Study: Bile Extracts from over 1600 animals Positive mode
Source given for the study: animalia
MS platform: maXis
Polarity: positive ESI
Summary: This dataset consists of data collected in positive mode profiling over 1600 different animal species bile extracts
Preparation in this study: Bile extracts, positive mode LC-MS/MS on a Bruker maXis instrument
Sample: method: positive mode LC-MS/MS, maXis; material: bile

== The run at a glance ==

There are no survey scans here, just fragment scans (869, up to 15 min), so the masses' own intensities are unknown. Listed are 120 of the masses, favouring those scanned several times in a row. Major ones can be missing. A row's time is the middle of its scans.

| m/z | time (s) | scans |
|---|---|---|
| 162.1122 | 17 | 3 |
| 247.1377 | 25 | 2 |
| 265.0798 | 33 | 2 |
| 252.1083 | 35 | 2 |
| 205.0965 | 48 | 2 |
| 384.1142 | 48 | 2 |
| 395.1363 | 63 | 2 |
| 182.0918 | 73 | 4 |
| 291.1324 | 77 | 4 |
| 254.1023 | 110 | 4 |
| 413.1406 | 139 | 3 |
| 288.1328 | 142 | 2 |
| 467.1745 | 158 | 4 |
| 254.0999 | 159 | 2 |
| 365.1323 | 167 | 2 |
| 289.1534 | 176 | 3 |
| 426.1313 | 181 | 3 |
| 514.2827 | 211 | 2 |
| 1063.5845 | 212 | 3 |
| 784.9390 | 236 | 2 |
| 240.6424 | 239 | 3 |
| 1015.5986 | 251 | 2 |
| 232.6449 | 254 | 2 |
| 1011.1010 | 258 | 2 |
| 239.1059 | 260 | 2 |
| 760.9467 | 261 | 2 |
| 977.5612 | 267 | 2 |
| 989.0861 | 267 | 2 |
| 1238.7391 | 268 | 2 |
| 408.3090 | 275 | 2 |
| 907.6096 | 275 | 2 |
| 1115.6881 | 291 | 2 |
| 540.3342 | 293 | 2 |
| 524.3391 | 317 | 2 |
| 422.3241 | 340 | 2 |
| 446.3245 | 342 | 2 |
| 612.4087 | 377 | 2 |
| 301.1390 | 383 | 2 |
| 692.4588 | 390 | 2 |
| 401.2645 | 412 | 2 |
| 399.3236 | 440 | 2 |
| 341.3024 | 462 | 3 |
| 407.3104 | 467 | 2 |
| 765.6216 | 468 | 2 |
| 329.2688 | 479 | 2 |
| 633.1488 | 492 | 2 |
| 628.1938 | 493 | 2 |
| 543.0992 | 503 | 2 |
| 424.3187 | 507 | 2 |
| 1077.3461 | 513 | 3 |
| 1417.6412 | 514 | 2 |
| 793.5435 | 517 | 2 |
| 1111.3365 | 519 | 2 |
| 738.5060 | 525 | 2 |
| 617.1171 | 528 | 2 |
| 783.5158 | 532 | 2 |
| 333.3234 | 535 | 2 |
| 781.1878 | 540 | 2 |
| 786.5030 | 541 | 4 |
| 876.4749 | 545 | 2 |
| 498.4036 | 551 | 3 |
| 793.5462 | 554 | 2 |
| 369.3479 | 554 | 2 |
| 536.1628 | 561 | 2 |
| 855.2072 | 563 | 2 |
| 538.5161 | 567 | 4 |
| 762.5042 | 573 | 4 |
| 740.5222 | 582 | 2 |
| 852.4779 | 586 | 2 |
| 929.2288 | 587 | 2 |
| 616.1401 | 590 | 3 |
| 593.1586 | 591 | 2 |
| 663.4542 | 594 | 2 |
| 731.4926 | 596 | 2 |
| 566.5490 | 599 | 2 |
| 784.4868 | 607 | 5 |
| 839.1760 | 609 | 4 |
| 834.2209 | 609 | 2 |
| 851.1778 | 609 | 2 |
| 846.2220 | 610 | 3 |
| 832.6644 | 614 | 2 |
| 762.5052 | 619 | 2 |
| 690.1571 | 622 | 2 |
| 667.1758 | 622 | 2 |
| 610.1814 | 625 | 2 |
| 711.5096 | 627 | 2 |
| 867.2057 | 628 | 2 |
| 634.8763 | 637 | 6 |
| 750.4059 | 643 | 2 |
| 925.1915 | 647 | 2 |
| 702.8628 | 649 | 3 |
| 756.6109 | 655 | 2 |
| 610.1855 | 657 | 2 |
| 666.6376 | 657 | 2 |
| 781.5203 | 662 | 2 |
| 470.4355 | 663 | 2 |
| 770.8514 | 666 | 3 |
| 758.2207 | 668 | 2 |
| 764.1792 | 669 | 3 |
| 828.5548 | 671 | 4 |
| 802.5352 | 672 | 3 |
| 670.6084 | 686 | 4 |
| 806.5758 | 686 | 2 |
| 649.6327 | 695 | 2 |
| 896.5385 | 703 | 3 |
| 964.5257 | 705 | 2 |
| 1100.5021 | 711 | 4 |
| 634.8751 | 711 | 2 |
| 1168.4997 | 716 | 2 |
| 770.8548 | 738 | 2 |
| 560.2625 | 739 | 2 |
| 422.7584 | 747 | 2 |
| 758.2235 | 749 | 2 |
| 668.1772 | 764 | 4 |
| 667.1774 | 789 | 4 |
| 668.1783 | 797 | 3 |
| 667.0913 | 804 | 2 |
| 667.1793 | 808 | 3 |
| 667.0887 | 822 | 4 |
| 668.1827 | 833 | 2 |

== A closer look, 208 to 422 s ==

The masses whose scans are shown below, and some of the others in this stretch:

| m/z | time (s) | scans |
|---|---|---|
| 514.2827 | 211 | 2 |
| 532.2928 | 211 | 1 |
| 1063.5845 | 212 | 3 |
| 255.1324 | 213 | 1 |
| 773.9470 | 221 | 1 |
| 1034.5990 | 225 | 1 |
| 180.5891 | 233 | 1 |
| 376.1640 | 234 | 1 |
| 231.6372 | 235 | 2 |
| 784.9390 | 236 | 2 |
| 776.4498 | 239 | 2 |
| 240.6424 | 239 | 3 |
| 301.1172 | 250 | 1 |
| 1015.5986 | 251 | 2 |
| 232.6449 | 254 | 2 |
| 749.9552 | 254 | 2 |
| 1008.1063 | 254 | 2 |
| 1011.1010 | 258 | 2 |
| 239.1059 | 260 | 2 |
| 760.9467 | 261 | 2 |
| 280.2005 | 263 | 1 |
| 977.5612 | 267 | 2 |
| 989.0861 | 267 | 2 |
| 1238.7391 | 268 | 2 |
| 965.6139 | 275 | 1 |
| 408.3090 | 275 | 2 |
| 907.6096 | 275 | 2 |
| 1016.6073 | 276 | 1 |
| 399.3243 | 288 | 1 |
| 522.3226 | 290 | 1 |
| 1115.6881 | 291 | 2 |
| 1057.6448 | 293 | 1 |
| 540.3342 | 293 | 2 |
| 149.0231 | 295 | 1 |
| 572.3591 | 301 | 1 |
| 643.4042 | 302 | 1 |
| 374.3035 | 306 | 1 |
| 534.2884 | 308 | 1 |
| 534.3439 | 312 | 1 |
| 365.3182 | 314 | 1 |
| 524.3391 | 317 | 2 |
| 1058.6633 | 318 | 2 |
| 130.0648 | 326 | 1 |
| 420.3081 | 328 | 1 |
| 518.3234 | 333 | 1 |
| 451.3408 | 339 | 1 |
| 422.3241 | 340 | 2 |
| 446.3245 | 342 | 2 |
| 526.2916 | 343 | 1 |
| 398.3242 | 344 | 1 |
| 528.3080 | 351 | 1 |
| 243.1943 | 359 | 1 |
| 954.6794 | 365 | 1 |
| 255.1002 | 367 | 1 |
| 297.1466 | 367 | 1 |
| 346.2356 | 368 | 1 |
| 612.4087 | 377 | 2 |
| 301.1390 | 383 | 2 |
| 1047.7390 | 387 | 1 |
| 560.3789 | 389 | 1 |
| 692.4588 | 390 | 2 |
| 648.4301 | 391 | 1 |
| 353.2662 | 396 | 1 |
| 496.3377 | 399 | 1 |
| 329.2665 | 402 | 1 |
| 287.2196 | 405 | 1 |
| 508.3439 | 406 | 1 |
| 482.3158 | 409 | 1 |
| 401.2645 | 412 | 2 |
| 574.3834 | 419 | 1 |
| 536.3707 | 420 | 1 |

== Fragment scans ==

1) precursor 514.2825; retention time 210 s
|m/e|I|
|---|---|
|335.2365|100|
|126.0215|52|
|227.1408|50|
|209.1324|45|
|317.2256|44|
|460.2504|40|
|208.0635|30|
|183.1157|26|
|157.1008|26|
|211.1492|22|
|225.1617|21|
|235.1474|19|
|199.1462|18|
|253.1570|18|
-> [M+H]+ of C26H43NO7S; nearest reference CC(CCC(=O)NCCS(=O)(=O)O)C1CCC2C3C(O)CC4CC(=O)CCC4(C)C3CC(O)C12C, or a close isomer.
Fragment ions:
  m/z 126.0215 C2H8NO3S+
  m/z 157.1008 C12H13+
  m/z 183.1157 C14H15+
  m/z 199.1462 C15H19+
  m/z 208.0635 C7H14NO4S+
  m/z 209.1324 C16H17+
  m/z 211.1492 C13H23S+
  m/z 225.1617 C17H21+
  m/z 227.1408 C16H19O+
  m/z 235.1474 C18H19+
  m/z 253.1570 C18H21O+
  m/z 317.2256 C24H29+
  m/z 460.2504 C26H38NO4S+ (loss of 3 H2O)

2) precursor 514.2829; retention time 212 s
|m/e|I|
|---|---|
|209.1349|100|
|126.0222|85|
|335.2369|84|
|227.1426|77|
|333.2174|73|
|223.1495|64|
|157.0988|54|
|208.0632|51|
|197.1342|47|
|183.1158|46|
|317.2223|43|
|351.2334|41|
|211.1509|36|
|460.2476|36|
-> Likely formula C26H43NO7S ([M+H]+, ion C26H44NO7S+). (p = 0.71). Class: Steroids and steroid derivatives.
Fragment ions:
  m/z 126.0222 C2H8NO3S+
  m/z 183.1158 C14H15+
  m/z 197.1342 C12H21S+
  m/z 208.0632 C7H14NO4S+
  m/z 209.1349 C13H21S+
  m/z 211.1509 C13H23S+
  m/z 223.1495 C14H23S+
  m/z 227.1426 C16H19O+
  m/z 333.2174 C24H29O+
  m/z 351.2334 C21H35O2S+ (loss of C5H9NO5)
  m/z 460.2476 C26H38NO4S+ (loss of 3 H2O)
Possible structures for C26H43NO7S [M+H]+ (probability):
  0.31 7-oxo-taurodeoxycholate, CC(CCC(=O)NCCS(=O)(=O)O)C1CCC2C3C(=O)CC4CC(O)CCC4(C)C3CC(O)C12C
  0.04 CC(CCC(=O)NCCS(=O)(=O)O)C1CCC23C4C(CC(O)C12C)C1(C)CCC(O)CC1CC43O
  0.65 not listed

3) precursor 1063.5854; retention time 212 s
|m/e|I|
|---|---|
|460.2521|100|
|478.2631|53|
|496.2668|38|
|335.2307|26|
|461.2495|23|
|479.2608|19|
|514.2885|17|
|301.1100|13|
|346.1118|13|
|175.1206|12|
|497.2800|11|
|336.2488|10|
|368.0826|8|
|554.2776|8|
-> Likely formula C26H45NO8S ([2M+H]+, ion C52H91N2O16S2+). Another ion of the same compound would help confirm this. (p = 0.86).
Fragment ions:
  m/z 335.2307 C19H31N2O3+

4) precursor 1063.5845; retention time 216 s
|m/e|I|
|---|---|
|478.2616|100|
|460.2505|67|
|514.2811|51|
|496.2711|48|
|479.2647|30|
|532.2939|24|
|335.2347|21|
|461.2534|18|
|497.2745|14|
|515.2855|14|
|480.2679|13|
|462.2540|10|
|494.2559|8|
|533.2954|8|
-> Ion formula C52H91N2O16S2+; adduct and structure open. (p = 0.94)

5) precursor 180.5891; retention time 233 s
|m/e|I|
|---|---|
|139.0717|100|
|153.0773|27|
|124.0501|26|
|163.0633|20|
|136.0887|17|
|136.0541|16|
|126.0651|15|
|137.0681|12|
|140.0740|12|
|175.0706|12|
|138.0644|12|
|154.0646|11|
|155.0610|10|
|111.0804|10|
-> No annotation.

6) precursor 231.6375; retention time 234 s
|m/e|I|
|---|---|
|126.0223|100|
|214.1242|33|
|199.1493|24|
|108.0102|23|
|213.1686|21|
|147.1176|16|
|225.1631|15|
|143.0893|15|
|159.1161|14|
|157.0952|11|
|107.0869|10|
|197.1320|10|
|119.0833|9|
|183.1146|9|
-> Unknown.

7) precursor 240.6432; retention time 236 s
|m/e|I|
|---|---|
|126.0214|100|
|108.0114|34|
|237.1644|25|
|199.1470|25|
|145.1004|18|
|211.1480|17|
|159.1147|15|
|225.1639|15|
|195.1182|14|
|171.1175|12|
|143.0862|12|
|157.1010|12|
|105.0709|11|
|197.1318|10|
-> Unknown.

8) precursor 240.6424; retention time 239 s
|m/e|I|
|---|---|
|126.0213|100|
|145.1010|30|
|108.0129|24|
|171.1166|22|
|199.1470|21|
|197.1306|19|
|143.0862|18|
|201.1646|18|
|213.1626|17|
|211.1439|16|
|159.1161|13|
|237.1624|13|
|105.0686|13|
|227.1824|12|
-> No annotation.

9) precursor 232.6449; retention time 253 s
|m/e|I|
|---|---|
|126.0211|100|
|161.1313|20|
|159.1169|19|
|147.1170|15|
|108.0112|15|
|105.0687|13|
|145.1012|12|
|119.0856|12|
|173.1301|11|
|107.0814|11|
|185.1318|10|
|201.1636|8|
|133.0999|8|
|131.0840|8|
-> Unknown.

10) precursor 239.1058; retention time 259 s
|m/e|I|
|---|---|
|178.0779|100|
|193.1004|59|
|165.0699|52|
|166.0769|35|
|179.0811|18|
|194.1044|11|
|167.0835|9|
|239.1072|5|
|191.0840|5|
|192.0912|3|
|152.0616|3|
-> Ion formula C16H15O2+; adduct and structure open. (p = 1.00).
Fragment ions:
  m/z 165.0699 C13H9+ (loss of C3H6O2)
  m/z 166.0769 C13H10+•
  m/z 178.0779 C14H10+•
  m/z 191.0840 C15H11+ (loss of CH4O2)
  m/z 193.1004 C15H13+ (loss of CH2O2)
  m/z 239.1072 C16H15O2+ (precursor)

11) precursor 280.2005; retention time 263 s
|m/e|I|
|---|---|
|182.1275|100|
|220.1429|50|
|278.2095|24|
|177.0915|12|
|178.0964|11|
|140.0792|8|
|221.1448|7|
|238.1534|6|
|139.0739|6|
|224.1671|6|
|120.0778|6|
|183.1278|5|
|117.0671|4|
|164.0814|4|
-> Tentative formulas, best first: C15H26N3O2+, score 0.12.

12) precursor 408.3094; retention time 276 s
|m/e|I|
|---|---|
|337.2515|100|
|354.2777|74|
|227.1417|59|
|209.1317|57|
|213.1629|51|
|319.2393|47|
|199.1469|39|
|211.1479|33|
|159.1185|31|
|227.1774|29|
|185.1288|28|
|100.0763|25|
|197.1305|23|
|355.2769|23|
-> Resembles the [M+H]+ spectrum of glycocholic acid (CC(CCC(=O)NCC(=O)O)C1CCC2C3C(O)CC4CC(O)CCC4(C)C3CC(O)C12C, m/z 466.3163); the precursor differs by -C2H2O2. 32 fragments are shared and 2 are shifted. Likely C24H41NO4, observed as [M+H]+. Treat the relationship as a lead only.
Fragment ions:
  m/z 100.0763 C5H10NO+
  m/z 197.1305 C15H17+
  m/z 199.1469 C15H19+
  m/z 209.1317 C16H17+
  m/z 211.1479 C16H19+
  m/z 213.1629 C16H21+
  m/z 319.2393 C24H31+
  m/z 337.2515 C24H33O+
  m/z 354.2777 C24H36NO+ (loss of 3 H2O)

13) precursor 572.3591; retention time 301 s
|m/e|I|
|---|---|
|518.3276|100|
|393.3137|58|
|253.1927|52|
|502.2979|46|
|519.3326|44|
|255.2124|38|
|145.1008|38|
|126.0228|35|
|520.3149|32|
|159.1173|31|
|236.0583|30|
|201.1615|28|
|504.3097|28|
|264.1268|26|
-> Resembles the [M+H-H2O]+ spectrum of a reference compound (CC(CCC(O)C(C)C(=O)NCCS(=O)(=O)O)C1CCC2C3C(O)CC4CC(O)CCC4(C)C3CC(O)C12C, m/z 556.3303); the precursor differs by +CH4. 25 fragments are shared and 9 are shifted. Ion formula C30H54NO7S+. The scaffold is a hypothesis.
Fragment ions:
  m/z 145.1008 C11H13+
  m/z 201.1615 C15H21+
  m/z 236.0583 C8H14NO5S+
  m/z 253.1927 C19H25+
  m/z 255.2124 C16H31S+
  m/z 264.1268 C11H22NO4S+
  m/z 393.3137 C28H41O+
  m/z 502.2979 C29H44NO4S+
  m/z 518.3276 C30H48NO4S+ (loss of 3 H2O)

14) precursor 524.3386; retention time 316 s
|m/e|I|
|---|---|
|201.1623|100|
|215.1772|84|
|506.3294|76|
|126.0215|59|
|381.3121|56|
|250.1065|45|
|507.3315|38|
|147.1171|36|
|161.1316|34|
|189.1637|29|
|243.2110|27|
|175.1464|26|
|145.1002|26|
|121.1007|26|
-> Ion formula C29H50NO5S+; adduct and structure open. (p = 1.00). Class: Steroids and steroid derivatives.
Fragment ions:
  m/z 121.1007 C9H13+
  m/z 126.0215 C2H8NO3S+
  m/z 145.1002 C11H13+
  m/z 147.1171 C11H15+
  m/z 161.1316 C12H17+
  m/z 175.1464 C13H19+
  m/z 189.1637 C14H21+
  m/z 201.1623 C15H21+
  m/z 215.1772 C16H23+
  m/z 243.2110 C18H27+
  m/z 250.1065 C13H16NO4+
  m/z 381.3121 C27H41O+
  m/z 506.3294 C29H48NO4S+ (loss of H2O)

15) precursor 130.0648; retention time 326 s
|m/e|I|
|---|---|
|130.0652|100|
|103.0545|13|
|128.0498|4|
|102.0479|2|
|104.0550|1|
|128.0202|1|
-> Ion formula C9H8N+; adduct and structure open. (p = 1.00).
Fragment ions:
  m/z 103.0545 C8H7+ (loss of HCN)
  m/z 130.0652 C9H8N+ (precursor)

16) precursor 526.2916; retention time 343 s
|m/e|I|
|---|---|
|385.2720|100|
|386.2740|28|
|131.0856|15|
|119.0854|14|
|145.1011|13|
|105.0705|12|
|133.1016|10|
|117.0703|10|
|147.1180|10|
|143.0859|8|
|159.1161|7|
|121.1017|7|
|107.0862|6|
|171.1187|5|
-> LPE 22:6, C27H44NO7P, [M+H]+; lysophosphatidylethanolamine by its class-specific fragments.
Fragment ions:
  m/z 105.0705 C8H9+
  m/z 117.0703 C9H9+
  m/z 119.0854 C9H11+
  m/z 121.1017 C9H13+
  m/z 131.0856 C10H11+
  m/z 133.1016 C10H13+
  m/z 143.0859 C11H11+
  m/z 145.1011 C11H13+
  m/z 159.1161 C12H15+
  m/z 385.2720 C25H37O3+ (loss of C2H8NO4P)

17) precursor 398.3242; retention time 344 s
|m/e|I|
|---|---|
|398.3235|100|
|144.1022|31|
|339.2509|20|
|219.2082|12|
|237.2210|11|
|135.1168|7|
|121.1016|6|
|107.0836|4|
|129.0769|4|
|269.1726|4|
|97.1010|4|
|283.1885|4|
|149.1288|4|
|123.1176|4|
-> Ion formula C23H44NO4+; adduct and structure open. (p = 1.00). Class: Fatty Acyls.
Fragment ions:
  m/z 97.1010 C7H13+
  m/z 121.1016 C9H13+
  m/z 135.1168 C10H15+
  m/z 144.1022 C7H14NO2+
  m/z 219.2082 C16H27+ (loss of C7H17NO4)
  m/z 237.2210 C16H29O+ (loss of C7H15NO3)
  m/z 269.1726 C15H25O4+ (loss of C8H19N)
  m/z 283.1885 C16H27O4+ (loss of C7H17N)
  m/z 339.2509 C20H35O4+ (loss of C3H9N)
  m/z 398.3235 C23H44NO4+ (precursor)

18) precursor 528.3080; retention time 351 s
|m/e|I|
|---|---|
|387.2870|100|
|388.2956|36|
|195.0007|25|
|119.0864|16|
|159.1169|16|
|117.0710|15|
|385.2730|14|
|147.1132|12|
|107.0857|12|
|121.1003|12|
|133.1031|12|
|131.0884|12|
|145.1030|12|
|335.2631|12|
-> Ion formula C27H47NO7P+; adduct and structure open. (p = 0.97).
Fragment ions:
  m/z 107.0857 C8H11+
  m/z 121.1003 C9H13+
  m/z 159.1169 C12H15+
  m/z 385.2730 C25H37O3+
  m/z 387.2870 C25H39O3+ (loss of C2H8NO4P)
  m/z 388.2956 C21H43NO3P+ (loss of C6H4O4)

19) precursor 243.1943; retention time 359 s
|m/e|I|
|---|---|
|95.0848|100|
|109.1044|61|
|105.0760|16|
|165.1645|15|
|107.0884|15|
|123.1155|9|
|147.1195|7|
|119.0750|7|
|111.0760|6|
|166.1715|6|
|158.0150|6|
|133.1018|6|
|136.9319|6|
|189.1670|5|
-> Ion formula C14H27O3+; adduct and structure open.

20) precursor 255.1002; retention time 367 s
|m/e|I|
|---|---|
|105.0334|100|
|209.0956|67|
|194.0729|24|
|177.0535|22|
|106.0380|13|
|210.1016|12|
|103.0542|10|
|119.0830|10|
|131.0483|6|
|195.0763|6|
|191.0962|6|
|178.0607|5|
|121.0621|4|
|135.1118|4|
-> Tentative: Ketoprofen (C16H14O3, [M+H]+), CC(C(=O)O)c1cccc(C(=O)c2ccccc2)c1, or a close isomer.
Fragment ions:
  m/z 103.0542 C8H7+ (loss of C8H8O3)
  m/z 105.0334 C7H5O+ (loss of C9H10O2)
  m/z 131.0483 C9H7O+ (loss of C7H8O2)
  m/z 177.0535 C10H9O3+ (loss of C6H6)
  m/z 194.0729 C14H10O+•
  m/z 209.0956 C15H13O+ (loss of CH2O2)

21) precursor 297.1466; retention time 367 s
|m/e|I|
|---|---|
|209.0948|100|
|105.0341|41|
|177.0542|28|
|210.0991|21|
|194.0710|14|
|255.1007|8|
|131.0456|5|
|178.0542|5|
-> Likely formula C19H20O3 ([M+H]+, ion C19H21O3+). (p = 0.92).
Fragment ions:
  m/z 105.0341 C7H5O+ (loss of C12H16O2)
  m/z 177.0542 C10H9O3+ (loss of C9H12)
  m/z 194.0710 C14H10O+•
  m/z 209.0948 C15H13O+ (loss of C4H8O2)
  m/z 255.1007 C16H15O3+ (loss of C3H6)
Possible structures for C19H20O3 [M+H]+ (probability):
  0.32 propan-2-yl 2-(3-benzoylphenyl)propanoate, CC(C)OC(=O)C(C)c1cccc(C(=O)c2ccccc2)c1
  0.12 propyl (2R)-2-(3-benzoylphenyl)propanoate, CCCOC(=O)C(C)c1cccc(C(=O)c2ccccc2)c1
  0.56 not listed

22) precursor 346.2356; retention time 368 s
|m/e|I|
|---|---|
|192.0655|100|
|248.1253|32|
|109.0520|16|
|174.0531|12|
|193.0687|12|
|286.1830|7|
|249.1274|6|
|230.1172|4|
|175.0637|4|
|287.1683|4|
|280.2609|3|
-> Best ion formula, uncertain: C21H32NO3+. (p = 0.66).
Fragment ions:
  m/z 109.0520 C6H7NO+•
  m/z 174.0531 C10H8NO2+ (loss of C11H24O)
  m/z 192.0655 C10H10NO3+ (loss of C11H22)
  m/z 248.1253 C14H18NO3+ (loss of C7H14)

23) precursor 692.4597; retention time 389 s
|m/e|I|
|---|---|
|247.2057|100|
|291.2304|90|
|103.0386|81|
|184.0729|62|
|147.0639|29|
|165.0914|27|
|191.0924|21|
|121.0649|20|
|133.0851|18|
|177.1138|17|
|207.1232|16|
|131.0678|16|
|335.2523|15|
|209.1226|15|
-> The ion is best explained as C39H67NO7P+.
Fragment ions:
  m/z 103.0386 C4H7O3+
  m/z 121.0649 C8H9O+
  m/z 147.0639 C6H11O4+
  m/z 184.0729 C5H15NO4P+
  m/z 191.0924 C11H13NO2+•
  m/z 247.2057 C17H27O+
  m/z 291.2304 C19H31O2+

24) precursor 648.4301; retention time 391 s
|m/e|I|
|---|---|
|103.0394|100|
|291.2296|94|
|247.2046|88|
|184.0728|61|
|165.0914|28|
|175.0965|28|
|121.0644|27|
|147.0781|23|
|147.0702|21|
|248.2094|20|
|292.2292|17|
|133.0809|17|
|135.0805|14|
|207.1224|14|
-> Fragments with one fitting formula: 165.0914 C10H13O2+, 135.0805 C9H11O+, 103.0394 C4H7O3+. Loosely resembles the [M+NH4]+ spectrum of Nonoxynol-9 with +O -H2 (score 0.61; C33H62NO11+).

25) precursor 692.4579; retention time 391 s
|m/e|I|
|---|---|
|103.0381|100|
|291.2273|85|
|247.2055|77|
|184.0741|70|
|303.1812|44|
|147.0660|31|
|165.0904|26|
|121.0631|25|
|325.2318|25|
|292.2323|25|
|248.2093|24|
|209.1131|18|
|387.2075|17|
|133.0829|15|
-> Fragments with one fitting formula: 103.0381 C4H7O3+.

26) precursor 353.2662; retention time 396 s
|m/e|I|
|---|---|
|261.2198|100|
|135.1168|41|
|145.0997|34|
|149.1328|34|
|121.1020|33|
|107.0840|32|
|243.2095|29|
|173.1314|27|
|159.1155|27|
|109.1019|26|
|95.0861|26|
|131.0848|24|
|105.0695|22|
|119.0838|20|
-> Likely formula C21H36O4 ([M+H]+, ion C21H37O4+). (p = 0.92).
Fragment ions:
  m/z 95.0861 C7H11+
  m/z 105.0695 C8H9+
  m/z 107.0840 C8H11+
  m/z 119.0838 C9H11+
  m/z 131.0848 C10H11+
  m/z 135.1168 C10H15+
  m/z 145.0997 C11H13+
  m/z 149.1328 C11H17+
  m/z 159.1155 C12H15+
  m/z 173.1314 C13H17+
  m/z 243.2095 C18H27+
  m/z 261.2198 C18H29O+ (loss of C3H8O3)

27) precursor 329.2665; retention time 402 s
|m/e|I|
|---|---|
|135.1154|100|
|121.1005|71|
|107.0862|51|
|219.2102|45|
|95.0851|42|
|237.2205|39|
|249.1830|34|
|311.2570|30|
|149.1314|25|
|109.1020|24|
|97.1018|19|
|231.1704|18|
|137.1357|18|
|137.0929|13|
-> Likely formula C19H36O4 ([M+H]+, ion C19H37O4+). (p = 0.95).
Fragment ions:
  m/z 95.0851 C7H11+
  m/z 97.1018 C7H13+
  m/z 121.1005 C9H13+
  m/z 135.1154 C10H15+
  m/z 149.1314 C11H17+
  m/z 219.2102 C16H27+
  m/z 237.2205 C16H29O+ (loss of C3H8O3)
  m/z 249.1830 C16H25O2+
  m/z 311.2570 C19H35O3+ (loss of H2O)

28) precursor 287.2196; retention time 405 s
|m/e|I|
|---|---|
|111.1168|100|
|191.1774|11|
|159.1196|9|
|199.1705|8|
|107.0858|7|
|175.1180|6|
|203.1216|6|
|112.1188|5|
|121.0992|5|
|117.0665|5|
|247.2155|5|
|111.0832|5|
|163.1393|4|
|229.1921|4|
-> Tentatively 2,2,4-Trimethyl-1,3-pentadienol diisobutyrate, CC(C)C(=O)OCC(C)(C)C(OC(=O)C(C)C)C(C)C or a related isomer (C16H30O4, [M+H]+). (p = 0.55).
Fragment ions:
  m/z 107.0858 C8H11+
  m/z 111.1168 C8H15+ (loss of C8H16O4)
  m/z 191.1774 C14H23+
Possible structures for C16H30O4 [M+H]+ (probability):
  0.33 2,2,4-Trimethyl-1,3-pentadienol diisobutyrate, CC(C)C(=O)OCC(C)(C)C(OC(=O)C(C)C)C(C)C
  0.07 2,4,4-trimethylpentane-1,3-diyl bis(2-methylpropanoate), CC(C)C(=O)OCC(C)C(OC(=O)C(C)C)C(C)(C)C
  0.60 not listed

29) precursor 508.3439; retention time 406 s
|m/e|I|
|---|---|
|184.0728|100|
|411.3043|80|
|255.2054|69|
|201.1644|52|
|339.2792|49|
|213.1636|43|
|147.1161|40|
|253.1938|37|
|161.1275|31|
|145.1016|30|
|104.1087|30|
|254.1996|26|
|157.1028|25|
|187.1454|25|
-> Fragments with one fitting formula: 147.1161 C11H15+, 145.1016 C11H13+.

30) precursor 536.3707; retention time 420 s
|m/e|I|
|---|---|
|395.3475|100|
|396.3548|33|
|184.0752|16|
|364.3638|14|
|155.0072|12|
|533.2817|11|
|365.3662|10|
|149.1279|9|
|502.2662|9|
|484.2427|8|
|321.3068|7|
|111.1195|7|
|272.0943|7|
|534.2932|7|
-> Ion formula C27H55NO7P+; adduct and structure open. (p = 0.95).
Fragment ions:
  m/z 184.0752 C12H10NO+
  m/z 395.3475 C25H47O3+ (loss of C2H8NO4P)

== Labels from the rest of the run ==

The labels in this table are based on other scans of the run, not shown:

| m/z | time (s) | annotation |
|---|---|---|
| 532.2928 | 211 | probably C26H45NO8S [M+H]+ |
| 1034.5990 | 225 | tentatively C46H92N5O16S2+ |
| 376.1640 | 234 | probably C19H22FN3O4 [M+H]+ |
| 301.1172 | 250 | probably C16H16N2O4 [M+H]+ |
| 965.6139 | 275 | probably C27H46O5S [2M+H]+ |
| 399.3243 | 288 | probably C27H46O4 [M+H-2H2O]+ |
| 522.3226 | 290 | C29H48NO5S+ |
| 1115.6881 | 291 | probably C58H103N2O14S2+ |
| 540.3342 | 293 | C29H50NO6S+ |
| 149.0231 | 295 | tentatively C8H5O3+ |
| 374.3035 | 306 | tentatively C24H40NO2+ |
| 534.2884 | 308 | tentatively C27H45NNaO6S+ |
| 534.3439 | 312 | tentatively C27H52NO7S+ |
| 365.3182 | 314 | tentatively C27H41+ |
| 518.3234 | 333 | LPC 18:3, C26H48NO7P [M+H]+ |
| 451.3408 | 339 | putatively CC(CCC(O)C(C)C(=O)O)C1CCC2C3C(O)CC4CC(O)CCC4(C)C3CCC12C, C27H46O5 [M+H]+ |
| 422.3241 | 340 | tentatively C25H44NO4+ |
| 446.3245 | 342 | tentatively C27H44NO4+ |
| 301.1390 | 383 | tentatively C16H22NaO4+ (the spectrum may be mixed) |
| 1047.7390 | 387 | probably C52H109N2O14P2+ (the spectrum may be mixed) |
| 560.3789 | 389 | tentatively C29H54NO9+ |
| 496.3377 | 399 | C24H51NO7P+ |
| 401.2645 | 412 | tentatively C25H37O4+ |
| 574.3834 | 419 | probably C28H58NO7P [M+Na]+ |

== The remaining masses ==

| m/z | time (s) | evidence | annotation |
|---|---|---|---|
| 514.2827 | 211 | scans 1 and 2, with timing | tentatively CC(CCC(=O)NCCS(=O)(=O)O)C1CCC2C3C(O)CC4CC(=O)CCC4(C)C3CC(O)C12C or an isomer, C26H43NO7S [M+H]+, though it may just be [M+H-H2O]+ of the molecule that gives 532.2928 (C26H45NO8S) |
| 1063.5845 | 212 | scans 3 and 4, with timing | probably [2M+H]+ of the molecule that gives 532.2928 (C26H45NO8S) |
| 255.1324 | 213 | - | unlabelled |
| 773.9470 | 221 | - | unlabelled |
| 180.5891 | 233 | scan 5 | unlabelled |
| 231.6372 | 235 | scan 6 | unlabelled |
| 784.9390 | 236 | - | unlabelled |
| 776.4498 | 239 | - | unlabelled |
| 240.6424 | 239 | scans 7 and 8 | unlabelled |
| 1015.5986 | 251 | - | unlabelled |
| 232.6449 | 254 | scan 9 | unlabelled |
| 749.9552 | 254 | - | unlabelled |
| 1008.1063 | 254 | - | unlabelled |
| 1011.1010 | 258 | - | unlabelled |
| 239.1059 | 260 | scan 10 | C16H15O2+ |
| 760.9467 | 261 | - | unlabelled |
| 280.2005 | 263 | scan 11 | unlabelled |
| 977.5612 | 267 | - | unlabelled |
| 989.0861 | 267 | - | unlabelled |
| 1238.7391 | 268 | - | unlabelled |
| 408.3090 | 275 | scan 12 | probably C24H41NO4 [M+H]+ |
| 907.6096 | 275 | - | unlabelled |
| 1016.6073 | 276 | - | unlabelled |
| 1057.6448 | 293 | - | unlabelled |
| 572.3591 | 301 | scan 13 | C30H54NO7S+ |
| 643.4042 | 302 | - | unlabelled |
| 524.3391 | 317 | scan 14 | C29H50NO5S+ |
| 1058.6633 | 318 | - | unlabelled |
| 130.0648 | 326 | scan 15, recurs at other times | C9H8N+ (perhaps background, or a peak's tail) |
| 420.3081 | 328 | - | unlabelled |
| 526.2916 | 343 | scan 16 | LPE 22:6, C27H44NO7P [M+H]+ |
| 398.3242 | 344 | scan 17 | C23H44NO4+ |
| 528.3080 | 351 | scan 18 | C27H47NO7P+ |
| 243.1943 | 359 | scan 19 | probably C14H27O3+ |
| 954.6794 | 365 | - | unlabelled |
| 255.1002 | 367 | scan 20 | tentatively Ketoprofen or an isomer, C16H14O3 [M+H]+ |
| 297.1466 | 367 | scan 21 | probably C19H20O3 [M+H]+ |
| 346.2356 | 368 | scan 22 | tentatively C21H32NO3+ |
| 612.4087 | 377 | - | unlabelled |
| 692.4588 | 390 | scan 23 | C39H67NO7P+ |
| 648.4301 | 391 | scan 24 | unlabelled |
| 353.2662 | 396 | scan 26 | probably C21H36O4 [M+H]+ |
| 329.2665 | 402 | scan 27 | probably C19H36O4 [M+H]+ |
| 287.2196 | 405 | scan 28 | tentatively 2,2,4-Trimethyl-1,3-pentadienol diisobutyrate or an isomer, C16H30O4 [M+H]+, usually a lab contaminant |
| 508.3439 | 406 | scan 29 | unlabelled |
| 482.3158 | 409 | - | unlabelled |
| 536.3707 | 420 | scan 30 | C27H55NO7P+ |

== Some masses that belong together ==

- At 211 s, 2 masses probably come from one molecule, C26H45NO8S: 532.2928 [M+H]+ and 1063.5845 [2M+H]+.